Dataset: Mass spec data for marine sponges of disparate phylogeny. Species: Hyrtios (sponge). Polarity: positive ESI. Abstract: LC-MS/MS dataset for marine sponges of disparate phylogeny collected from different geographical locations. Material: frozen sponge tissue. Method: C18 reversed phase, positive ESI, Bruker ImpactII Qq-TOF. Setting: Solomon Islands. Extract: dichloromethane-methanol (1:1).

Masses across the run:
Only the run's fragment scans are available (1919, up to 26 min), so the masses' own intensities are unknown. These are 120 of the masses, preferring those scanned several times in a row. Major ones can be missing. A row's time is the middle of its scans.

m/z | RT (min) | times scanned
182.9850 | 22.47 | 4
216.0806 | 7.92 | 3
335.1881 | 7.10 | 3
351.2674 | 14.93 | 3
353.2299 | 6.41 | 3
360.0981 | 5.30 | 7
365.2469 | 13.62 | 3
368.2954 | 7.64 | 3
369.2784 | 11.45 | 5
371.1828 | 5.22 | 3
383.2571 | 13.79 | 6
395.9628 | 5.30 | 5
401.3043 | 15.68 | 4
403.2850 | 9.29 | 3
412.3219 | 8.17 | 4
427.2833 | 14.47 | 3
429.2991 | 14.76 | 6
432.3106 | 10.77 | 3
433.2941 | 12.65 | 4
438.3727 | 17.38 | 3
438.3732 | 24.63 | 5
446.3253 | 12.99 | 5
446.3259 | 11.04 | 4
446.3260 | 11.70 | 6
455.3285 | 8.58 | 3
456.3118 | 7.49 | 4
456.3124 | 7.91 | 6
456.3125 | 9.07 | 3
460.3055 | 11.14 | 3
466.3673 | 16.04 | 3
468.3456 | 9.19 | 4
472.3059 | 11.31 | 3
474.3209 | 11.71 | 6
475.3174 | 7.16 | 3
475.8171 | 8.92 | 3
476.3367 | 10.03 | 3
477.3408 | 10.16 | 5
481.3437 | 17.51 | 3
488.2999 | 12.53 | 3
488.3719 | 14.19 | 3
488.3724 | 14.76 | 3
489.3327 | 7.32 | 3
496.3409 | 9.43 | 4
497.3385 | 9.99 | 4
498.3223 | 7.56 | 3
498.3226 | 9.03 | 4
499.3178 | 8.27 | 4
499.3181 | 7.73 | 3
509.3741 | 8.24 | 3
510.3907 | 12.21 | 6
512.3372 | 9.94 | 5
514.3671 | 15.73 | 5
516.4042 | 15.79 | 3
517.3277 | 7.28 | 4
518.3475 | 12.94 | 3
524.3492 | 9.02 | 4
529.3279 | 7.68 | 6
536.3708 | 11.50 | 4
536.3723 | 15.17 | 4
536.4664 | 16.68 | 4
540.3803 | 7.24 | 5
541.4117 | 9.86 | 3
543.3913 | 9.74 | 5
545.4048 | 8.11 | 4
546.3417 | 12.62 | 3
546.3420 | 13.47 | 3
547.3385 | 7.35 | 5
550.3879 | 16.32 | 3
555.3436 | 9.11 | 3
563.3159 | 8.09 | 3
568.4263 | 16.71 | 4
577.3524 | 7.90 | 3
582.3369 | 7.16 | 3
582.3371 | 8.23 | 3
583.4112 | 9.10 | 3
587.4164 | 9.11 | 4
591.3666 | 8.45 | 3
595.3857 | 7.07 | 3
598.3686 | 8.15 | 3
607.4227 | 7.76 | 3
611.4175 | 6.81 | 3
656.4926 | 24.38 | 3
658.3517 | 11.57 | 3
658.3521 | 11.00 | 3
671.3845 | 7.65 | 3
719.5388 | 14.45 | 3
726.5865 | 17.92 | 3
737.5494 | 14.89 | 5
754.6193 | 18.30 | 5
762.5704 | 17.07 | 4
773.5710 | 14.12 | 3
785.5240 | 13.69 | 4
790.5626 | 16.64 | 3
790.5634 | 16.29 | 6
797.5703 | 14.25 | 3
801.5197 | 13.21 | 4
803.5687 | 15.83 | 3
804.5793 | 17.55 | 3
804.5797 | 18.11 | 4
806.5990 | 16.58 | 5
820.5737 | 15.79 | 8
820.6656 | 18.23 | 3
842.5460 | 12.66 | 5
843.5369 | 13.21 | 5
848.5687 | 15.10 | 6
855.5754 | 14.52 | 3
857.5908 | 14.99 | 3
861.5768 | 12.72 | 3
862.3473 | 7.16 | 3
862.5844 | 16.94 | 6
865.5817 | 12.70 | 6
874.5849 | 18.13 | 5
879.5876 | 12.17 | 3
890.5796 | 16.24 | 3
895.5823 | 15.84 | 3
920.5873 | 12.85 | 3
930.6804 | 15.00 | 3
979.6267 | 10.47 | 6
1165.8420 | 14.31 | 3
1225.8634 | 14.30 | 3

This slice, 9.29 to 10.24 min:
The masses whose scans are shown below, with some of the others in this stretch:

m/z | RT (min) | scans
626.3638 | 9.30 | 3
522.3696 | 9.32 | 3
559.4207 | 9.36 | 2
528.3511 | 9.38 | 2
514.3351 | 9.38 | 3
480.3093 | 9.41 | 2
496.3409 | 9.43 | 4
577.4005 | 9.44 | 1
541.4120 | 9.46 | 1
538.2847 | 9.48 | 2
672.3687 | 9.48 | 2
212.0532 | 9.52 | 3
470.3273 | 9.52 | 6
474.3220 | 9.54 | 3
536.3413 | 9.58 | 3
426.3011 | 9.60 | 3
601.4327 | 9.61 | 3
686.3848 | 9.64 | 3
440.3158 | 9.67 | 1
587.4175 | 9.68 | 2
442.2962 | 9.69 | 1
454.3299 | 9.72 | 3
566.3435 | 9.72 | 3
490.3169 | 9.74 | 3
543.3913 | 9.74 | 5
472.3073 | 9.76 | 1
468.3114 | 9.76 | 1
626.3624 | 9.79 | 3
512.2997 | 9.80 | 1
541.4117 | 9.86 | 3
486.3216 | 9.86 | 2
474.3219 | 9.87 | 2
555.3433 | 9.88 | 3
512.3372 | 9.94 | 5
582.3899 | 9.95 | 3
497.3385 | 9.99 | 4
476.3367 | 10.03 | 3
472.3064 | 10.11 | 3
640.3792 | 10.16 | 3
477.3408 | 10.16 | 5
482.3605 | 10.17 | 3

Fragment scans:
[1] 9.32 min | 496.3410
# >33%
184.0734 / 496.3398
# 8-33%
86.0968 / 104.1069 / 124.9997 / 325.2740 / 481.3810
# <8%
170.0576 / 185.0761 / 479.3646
LPC 16:0, C24H50NO7P, [M+H]+; lysophosphatidylcholine by its class-specific fragments.
Assigned peaks: m/z 496.3398 precursor; m/z 325.2740 C20H37O3+; m/z 184.0734 C5H15NO4P+; m/z 170.0576 C4H13NO4P+; m/z 124.9997 C2H6O4P+; m/z 104.1069 C5H14NO+; m/z 86.0968 C5H12N+

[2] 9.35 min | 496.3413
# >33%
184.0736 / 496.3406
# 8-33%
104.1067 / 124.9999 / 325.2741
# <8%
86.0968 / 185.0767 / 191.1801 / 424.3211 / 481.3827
[M+H]+ of LPC 16:0, C24H50NO7P (rule-based lipid annotation).
Assigned peaks: m/z 496.3406 precursor; m/z 325.2741 C20H37O3+; m/z 184.0736 C5H15NO4P+; m/z 124.9999 C2H6O4P+; m/z 104.1067 C5H14NO+; m/z 86.0968 C5H12N+

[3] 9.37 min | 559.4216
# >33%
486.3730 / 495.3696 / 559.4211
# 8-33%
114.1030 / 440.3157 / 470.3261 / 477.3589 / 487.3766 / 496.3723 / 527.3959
Tentative formulas, best first: C32H55N4O4+ 0.13. Losses from the precursor: CH4O to 527.3959.

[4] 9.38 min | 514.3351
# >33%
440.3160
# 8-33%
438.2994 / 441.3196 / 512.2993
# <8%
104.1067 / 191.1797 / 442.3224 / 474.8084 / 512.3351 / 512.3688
Tentative formulas, best first: C31H48NO3S+ 0.10.

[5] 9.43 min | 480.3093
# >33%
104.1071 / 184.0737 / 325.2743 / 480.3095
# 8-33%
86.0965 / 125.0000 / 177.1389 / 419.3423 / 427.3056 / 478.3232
Lipid: LPC 15:1 (C23H46NO7P, [M+H]+).
Assigned peaks: m/z 480.3095 precursor; m/z 325.2743 C20H37O3+; m/z 184.0737 C5H15NO4P+; m/z 125.0000 C2H6O4P+; m/z 104.1071 C5H14NO+; m/z 86.0965 C5H12N+

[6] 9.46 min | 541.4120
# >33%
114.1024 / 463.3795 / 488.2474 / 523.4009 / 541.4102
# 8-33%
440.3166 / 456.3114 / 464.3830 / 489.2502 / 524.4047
Ion C32H53N4O3+, likely [M+H]+ of C32H52N4O3; structure open. Confidence 0.79.
Assigned peaks: m/z 541.4102 precursor; m/z 523.4009 C32H51N4O2+ loss of H2O; m/z 463.3795 C30H47N4+ loss of C2H6O3; m/z 440.3166 C28H42NO3+; m/z 114.1024 C5H12N3+

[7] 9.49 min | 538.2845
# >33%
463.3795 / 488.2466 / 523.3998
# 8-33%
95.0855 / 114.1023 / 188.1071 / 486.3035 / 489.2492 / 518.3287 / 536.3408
Low-mass fragments fit 114.1023 C5H12N3+, 95.0855 C7H11+.

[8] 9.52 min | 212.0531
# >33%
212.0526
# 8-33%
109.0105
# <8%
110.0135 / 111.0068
The ion is C13H10NS+. Confidence 1.00.
Assigned peaks: m/z 212.0526 precursor; m/z 109.0105 C6H5S+

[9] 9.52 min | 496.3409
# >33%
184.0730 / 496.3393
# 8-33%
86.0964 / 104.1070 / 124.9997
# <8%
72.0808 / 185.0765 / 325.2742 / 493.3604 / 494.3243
LPC 16:0, C24H50NO7P, [M+H]+; lysophosphatidylcholine by its class-specific fragments.
Assigned peaks: m/z 496.3393 precursor; m/z 325.2742 C20H37O3+; m/z 184.0730 C5H15NO4P+; m/z 124.9997 C2H6O4P+; m/z 104.1070 C5H14NO+; m/z 86.0964 C5H12N+; m/z 72.0808 C4H10N+

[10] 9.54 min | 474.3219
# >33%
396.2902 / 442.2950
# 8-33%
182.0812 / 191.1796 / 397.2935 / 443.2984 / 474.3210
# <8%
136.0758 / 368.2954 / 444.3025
Ion C28H44NO5+, likely [M+H]+ of C28H43NO5; structure open. Confidence 0.78.
Assigned peaks: m/z 474.3210 precursor; m/z 442.2950 C27H40NO4+ loss of CH4O; m/z 396.2902 C26H38NO2+ loss of C2H6O3; m/z 368.2954 C25H38NO+; m/z 182.0812 C9H12NO3+; m/z 136.0758 C8H10NO+

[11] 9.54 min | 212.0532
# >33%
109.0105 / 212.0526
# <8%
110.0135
The ion is C13H10NS+. Confidence 1.00.
Assigned peaks: m/z 212.0526 precursor; m/z 109.0105 C6H5S+

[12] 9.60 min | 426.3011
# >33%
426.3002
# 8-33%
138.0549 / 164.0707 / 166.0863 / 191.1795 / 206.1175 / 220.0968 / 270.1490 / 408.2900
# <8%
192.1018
The ion is C27H40NO3+. Confidence 0.99.
Assigned peaks: m/z 426.3002 precursor; m/z 408.2900 C27H38NO2+ loss of H2O; m/z 270.1490 C17H20NO2+; m/z 220.0968 C12H14NO3+; m/z 206.1175 C12H16NO2+; m/z 192.1018 C11H14NO2+; m/z 166.0863 C9H12NO2+; m/z 164.0707 C9H10NO2+; m/z 138.0549 C7H8NO2+

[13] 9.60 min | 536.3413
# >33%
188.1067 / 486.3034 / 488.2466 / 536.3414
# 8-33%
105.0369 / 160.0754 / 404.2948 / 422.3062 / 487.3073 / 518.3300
Losses from the precursor: H2O to 518.3300.

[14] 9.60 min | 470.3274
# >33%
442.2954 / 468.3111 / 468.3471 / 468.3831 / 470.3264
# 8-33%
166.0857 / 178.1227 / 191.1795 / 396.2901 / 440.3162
Losses from the precursor: C2H4 to 442.2954, CH2O to 440.3162.

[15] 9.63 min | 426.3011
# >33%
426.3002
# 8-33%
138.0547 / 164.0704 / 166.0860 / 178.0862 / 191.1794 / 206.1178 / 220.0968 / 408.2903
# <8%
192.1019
The ion is C27H40NO3+. Confidence 0.99.
Assigned peaks: m/z 426.3002 precursor; m/z 408.2903 C27H38NO2+ loss of H2O; m/z 220.0968 C12H14NO3+; m/z 206.1178 C12H16NO2+; m/z 192.1019 C11H14NO2+; m/z 178.0862 C10H12NO2+; m/z 166.0860 C9H12NO2+; m/z 164.0704 C9H10NO2+; m/z 138.0547 C7H8NO2+

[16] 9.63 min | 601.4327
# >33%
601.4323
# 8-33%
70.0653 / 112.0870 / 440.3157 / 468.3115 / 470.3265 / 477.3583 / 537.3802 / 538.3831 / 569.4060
Losses from the precursor: CH4O to 569.4060. Low-mass fragments fit 70.0653 C4H8N+.

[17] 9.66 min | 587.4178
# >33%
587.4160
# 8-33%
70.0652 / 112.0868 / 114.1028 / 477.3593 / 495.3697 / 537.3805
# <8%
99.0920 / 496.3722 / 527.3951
Formula only (level 4): C31H51FN8O2, [M+H]+.
Assigned peaks: m/z 587.4160 precursor; m/z 537.3805 C30H46FN8+; m/z 527.3951 C29H48FN8+ loss of C2H4O2; m/z 114.1028 C5H12N3+; m/z 112.0868 C5H10N3+; m/z 99.0920 C5H11N2+; m/z 70.0652 C4H8N+

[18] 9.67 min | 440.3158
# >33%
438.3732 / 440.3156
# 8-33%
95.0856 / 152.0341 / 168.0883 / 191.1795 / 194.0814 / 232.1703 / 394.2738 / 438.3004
Ion C28H42NO3+, likely [M+H]+ of C28H41NO3; structure open. Confidence 0.75.
Candidates for C28H41NO3 [M+H]+, with the chance of each: CCC(C)CN1Cc2c(cc(O)c3c2OC2(C3)C(C)CCC3C(C)(C)CCCC32C)C1=O (in silico) (6%); CC(C)CCN1Cc2c(cc(O)c3c2OC2(C3)C(C)CCC3C(C)(C)CCCC32C)C1=O (in silico) (5%); other (89%)
Assigned peaks: m/z 440.3156 precursor; m/z 394.2738 C26H36NO2+ loss of C2H6O; m/z 232.1703 C15H22NO+; m/z 194.0814 C10H12NO3+; m/z 152.0341 C7H6NO3+; m/z 95.0856 C7H11+

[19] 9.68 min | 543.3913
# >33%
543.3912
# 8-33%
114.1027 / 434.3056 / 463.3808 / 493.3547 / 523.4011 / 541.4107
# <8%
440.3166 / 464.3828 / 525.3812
Losses from the precursor: H2O to 525.3812.

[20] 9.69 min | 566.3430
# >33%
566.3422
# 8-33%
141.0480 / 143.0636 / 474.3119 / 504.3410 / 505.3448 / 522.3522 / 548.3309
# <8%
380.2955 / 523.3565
Losses from the precursor: H2O to 548.3309, CO2 to 522.3522.

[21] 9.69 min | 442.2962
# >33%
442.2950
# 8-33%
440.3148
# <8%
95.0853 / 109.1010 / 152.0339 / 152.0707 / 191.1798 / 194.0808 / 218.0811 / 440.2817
Best ion formula, uncertain: C27H40NO4+. Possibly formed in the source. Confidence 0.66.
Assigned peaks: m/z 442.2950 precursor; m/z 218.0811 C12H12NO3+; m/z 194.0808 C10H12NO3+; m/z 152.0707 C8H10NO2+; m/z 152.0339 C7H6NO3+; m/z 109.1010 C8H13+; m/z 95.0853 C7H11+

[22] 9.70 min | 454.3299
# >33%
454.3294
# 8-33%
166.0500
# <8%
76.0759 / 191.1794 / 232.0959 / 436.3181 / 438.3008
Best ion formula, uncertain: C29H44NO3+. A better scan would help confirm this. Confidence 0.71.
Assigned peaks: m/z 454.3294 precursor; m/z 438.3008 C28H40NO3+ loss of CH4; m/z 436.3181 C29H42NO2+ loss of H2O; m/z 232.0959 C13H14NO3+; m/z 166.0500 C8H8NO3+; m/z 76.0759 C3H10NO+

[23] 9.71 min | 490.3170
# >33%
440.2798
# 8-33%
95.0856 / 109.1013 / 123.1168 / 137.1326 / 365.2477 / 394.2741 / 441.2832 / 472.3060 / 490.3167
Ion C28H44NO6+, likely [M+H]+ of C28H43NO6; structure open. Confidence 0.98.
Assigned peaks: m/z 490.3167 precursor; m/z 472.3060 C28H42NO5+ loss of H2O; m/z 440.2798 C27H38NO4+; m/z 394.2741 C26H36NO2+; m/z 365.2477 C25H33O2+; m/z 137.1326 C10H17+; m/z 123.1168 C9H15+; m/z 109.1013 C8H13+; m/z 95.0856 C7H11+

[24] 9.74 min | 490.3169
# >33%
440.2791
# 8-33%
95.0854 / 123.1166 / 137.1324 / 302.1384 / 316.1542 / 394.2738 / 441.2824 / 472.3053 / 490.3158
The ion is C28H44NO6+. Confidence 1.00.
Assigned peaks: m/z 490.3158 precursor; m/z 472.3053 C28H42NO5+ loss of H2O; m/z 440.2791 C27H38NO4+; m/z 394.2738 C26H36NO2+; m/z 316.1542 C18H22NO4+; m/z 302.1384 C17H20NO4+; m/z 137.1324 C10H17+; m/z 123.1166 C9H15+; m/z 95.0854 C7H11+

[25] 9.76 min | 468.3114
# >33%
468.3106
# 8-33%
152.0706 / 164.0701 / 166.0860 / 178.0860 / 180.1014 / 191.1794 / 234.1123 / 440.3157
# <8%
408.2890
The ion is C29H42NO4+. Confidence 0.97.
Assigned peaks: m/z 468.3106 precursor; m/z 440.3157 C28H42NO3+ loss of CO; m/z 408.2890 C27H38NO2+ loss of C2H4O2; m/z 234.1123 C13H16NO3+; m/z 180.1014 C10H14NO2+; m/z 178.0860 C10H12NO2+; m/z 166.0860 C9H12NO2+; m/z 164.0701 C9H10NO2+; m/z 152.0706 C8H10NO2+

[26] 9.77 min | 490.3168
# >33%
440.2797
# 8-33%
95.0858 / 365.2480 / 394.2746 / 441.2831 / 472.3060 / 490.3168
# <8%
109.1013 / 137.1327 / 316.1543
The ion is C28H44NO6+. Confidence 1.00.
Assigned peaks: m/z 490.3168 precursor; m/z 472.3060 C28H42NO5+ loss of H2O; m/z 440.2797 C27H38NO4+; m/z 394.2746 C26H36NO2+; m/z 365.2480 C25H33O2+; m/z 316.1543 C18H22NO4+; m/z 137.1327 C10H17+; m/z 109.1013 C8H13+; m/z 95.0858 C7H11+

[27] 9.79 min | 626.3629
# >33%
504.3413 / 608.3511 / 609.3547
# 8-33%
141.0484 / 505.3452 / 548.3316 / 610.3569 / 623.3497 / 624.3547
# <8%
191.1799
Best ion formula, uncertain: C35H52N3O5S+. Confidence 0.51.
Assigned peaks: m/z 608.3511 C35H50N3O4S+ loss of H2O; m/z 548.3316 C33H46N3O2S+ loss of C2H6O3; m/z 141.0484 C6H9N2S+

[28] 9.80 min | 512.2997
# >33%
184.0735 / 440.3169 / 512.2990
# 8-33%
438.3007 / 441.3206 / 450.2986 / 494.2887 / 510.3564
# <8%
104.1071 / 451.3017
Losses from the precursor: H2O to 494.2887. Low-mass fragments fit 104.1071 C5H14NO+.

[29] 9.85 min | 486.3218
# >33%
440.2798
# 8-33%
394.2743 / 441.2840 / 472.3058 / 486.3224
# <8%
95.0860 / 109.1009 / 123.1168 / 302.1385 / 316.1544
Ion C29H44NO5+, likely [M+H]+ of C29H43NO5; structure open. Confidence 0.73.
Assigned peaks: m/z 486.3224 precursor; m/z 472.3058 C28H42NO5+ loss of CH2; m/z 440.2798 C27H38NO4+ loss of C2H6O; m/z 394.2743 C26H36NO2+ loss of C3H8O3; m/z 316.1544 C18H22NO4+; m/z 302.1385 C17H20NO4+; m/z 123.1168 C9H15+; m/z 109.1009 C8H13+; m/z 95.0860 C7H11+

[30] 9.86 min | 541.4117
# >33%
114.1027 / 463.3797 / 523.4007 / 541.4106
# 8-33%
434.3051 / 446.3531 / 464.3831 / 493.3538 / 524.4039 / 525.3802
Ion C32H53N4O3+, likely [M+H]+ of C32H52N4O3; structure open. Confidence 0.83.
Assigned peaks: m/z 541.4106 precursor; m/z 525.3802 C31H49N4O3+ loss of CH4; m/z 523.4007 C32H51N4O2+ loss of H2O; m/z 493.3538 C30H45N4O2+; m/z 463.3797 C30H47N4+ loss of C2H6O3; m/z 446.3531 C30H44N3+; m/z 434.3051 C29H40NO2+; m/z 114.1027 C5H12N3+

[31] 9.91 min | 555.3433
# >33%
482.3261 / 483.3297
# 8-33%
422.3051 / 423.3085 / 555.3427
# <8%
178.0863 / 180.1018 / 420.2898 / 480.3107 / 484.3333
Best ion formula, uncertain: C32H47N2O6+. Confidence 0.51.
Assigned peaks: m/z 555.3427 precursor; m/z 482.3261 C30H44NO4+ loss of C2H3NO2; m/z 480.3107 C30H42NO4+ loss of C2H5NO2; m/z 422.3051 C28H40NO2+

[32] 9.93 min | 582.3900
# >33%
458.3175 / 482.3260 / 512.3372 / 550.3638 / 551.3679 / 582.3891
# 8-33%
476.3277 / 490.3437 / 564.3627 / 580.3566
Tentative formulas, best first: C34H52N3O5+ 0.59. Under C34H52N3O5+: peaks explained: 550.3638 C33H48N3O4+, 512.3372 C31H46NO5+, 490.3437 C31H44N3O2+, 482.3260 C30H44NO4+, 476.3277 C30H42N3O2+. Losses from the precursor: CH4O to 550.3638.

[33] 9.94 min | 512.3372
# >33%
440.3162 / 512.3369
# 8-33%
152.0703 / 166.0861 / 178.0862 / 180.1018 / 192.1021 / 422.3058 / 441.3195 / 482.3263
Tentative formulas, best first: C31H46NO5+ 0.80. Under C31H46NO5+: fragments: 482.3263 C30H44NO4+, 440.3162 C28H42NO3+, 422.3058 C28H40NO2+, 192.1021 C11H14NO2+, 180.1018 C10H14NO2+, 178.0862 C10H12NO2+, 166.0861 C9H12NO2+, 152.0703 C8H10NO2+. Losses from the precursor: CH2O to 482.3263.

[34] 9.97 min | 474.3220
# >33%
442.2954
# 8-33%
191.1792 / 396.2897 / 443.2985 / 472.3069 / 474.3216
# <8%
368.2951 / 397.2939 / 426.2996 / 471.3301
Ion C28H44NO5+, likely [M+H]+ of C28H43NO5; structure open. Confidence 0.77.
Assigned peaks: m/z 474.3216 precursor; m/z 442.2954 C27H40NO4+ loss of CH4O; m/z 426.2996 C27H40NO3+ loss of CH4O2; m/z 396.2897 C26H38NO2+ loss of C2H6O3; m/z 368.2951 C25H38NO+

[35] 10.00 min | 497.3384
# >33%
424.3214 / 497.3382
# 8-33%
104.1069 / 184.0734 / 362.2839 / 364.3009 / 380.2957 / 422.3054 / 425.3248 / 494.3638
Losses from the precursor: C2H5NO2 to 422.3054. Low-mass fragments fit 104.1069 C5H14NO+.

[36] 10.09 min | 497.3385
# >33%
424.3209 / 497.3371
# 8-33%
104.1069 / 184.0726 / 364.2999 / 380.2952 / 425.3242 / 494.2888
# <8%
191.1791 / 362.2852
Low-mass fragments fit 104.1069 C5H14NO+.

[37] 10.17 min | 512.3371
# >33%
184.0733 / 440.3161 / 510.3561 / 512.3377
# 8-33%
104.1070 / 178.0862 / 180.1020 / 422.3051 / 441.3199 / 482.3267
Losses from the precursor: CH2O to 482.3267. Low-mass fragments fit 104.1070 C5H14NO+.

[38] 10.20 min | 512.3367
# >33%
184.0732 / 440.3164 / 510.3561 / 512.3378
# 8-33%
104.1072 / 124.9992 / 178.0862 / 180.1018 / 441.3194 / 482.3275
Losses from the precursor: CH2O to 482.3275. Low-mass fragments fit 104.1072 C5H14NO+.

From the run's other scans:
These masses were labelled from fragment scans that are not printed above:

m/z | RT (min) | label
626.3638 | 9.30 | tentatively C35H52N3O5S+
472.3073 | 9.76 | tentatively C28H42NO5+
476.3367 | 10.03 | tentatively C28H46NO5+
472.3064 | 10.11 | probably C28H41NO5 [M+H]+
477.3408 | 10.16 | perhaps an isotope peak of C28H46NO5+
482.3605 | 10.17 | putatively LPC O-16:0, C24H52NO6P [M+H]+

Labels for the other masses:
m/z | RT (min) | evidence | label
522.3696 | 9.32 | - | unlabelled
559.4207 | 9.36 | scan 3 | unlabelled
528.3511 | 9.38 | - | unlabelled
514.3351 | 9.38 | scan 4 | unlabelled
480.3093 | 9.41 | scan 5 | LPC 15:1, C23H46NO7P [M+H]+
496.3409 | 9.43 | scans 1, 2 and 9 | LPC 16:0, C24H50NO7P [M+H]+
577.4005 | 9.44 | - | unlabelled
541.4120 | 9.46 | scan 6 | probably C32H52N4O3 [M+H]+
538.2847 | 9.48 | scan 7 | unlabelled
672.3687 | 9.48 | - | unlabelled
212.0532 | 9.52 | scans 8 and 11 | C13H10NS+
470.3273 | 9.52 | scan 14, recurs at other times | unlabelled (perhaps background, or a peak's tail)
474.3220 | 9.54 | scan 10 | probably C28H43NO5 [M+H]+
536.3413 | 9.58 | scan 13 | unlabelled
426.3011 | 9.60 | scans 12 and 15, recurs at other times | C27H40NO3+ (perhaps background, or a peak's tail)
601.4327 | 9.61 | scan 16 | unlabelled
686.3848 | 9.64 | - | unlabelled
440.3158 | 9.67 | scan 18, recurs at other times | probably C28H41NO3 [M+H]+ (perhaps background, or a peak's tail)
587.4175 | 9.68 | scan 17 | probably C31H51FN8O2 [M+H]+
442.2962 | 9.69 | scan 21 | tentatively C27H40NO4+
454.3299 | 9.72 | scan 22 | tentatively C29H44NO3+
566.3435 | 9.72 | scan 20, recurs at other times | unlabelled (perhaps background, or a peak's tail)
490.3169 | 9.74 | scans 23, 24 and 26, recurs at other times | probably C28H43NO6 [M+H]+ (perhaps background, or a peak's tail)
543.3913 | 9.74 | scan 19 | unlabelled
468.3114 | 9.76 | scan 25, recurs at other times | C29H42NO4+ (perhaps background, or a peak's tail)
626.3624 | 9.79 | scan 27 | tentatively C35H52N3O5S+
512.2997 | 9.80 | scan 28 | unlabelled
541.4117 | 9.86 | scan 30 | probably C32H52N4O3 [M+H]+
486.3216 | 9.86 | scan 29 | probably C29H43NO5 [M+H]+
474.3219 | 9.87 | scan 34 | probably C28H43NO5 [M+H]+
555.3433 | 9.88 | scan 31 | tentatively C32H47N2O6+
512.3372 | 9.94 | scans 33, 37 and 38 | unlabelled
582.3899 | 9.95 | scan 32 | unlabelled
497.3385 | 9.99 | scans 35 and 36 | unlabelled
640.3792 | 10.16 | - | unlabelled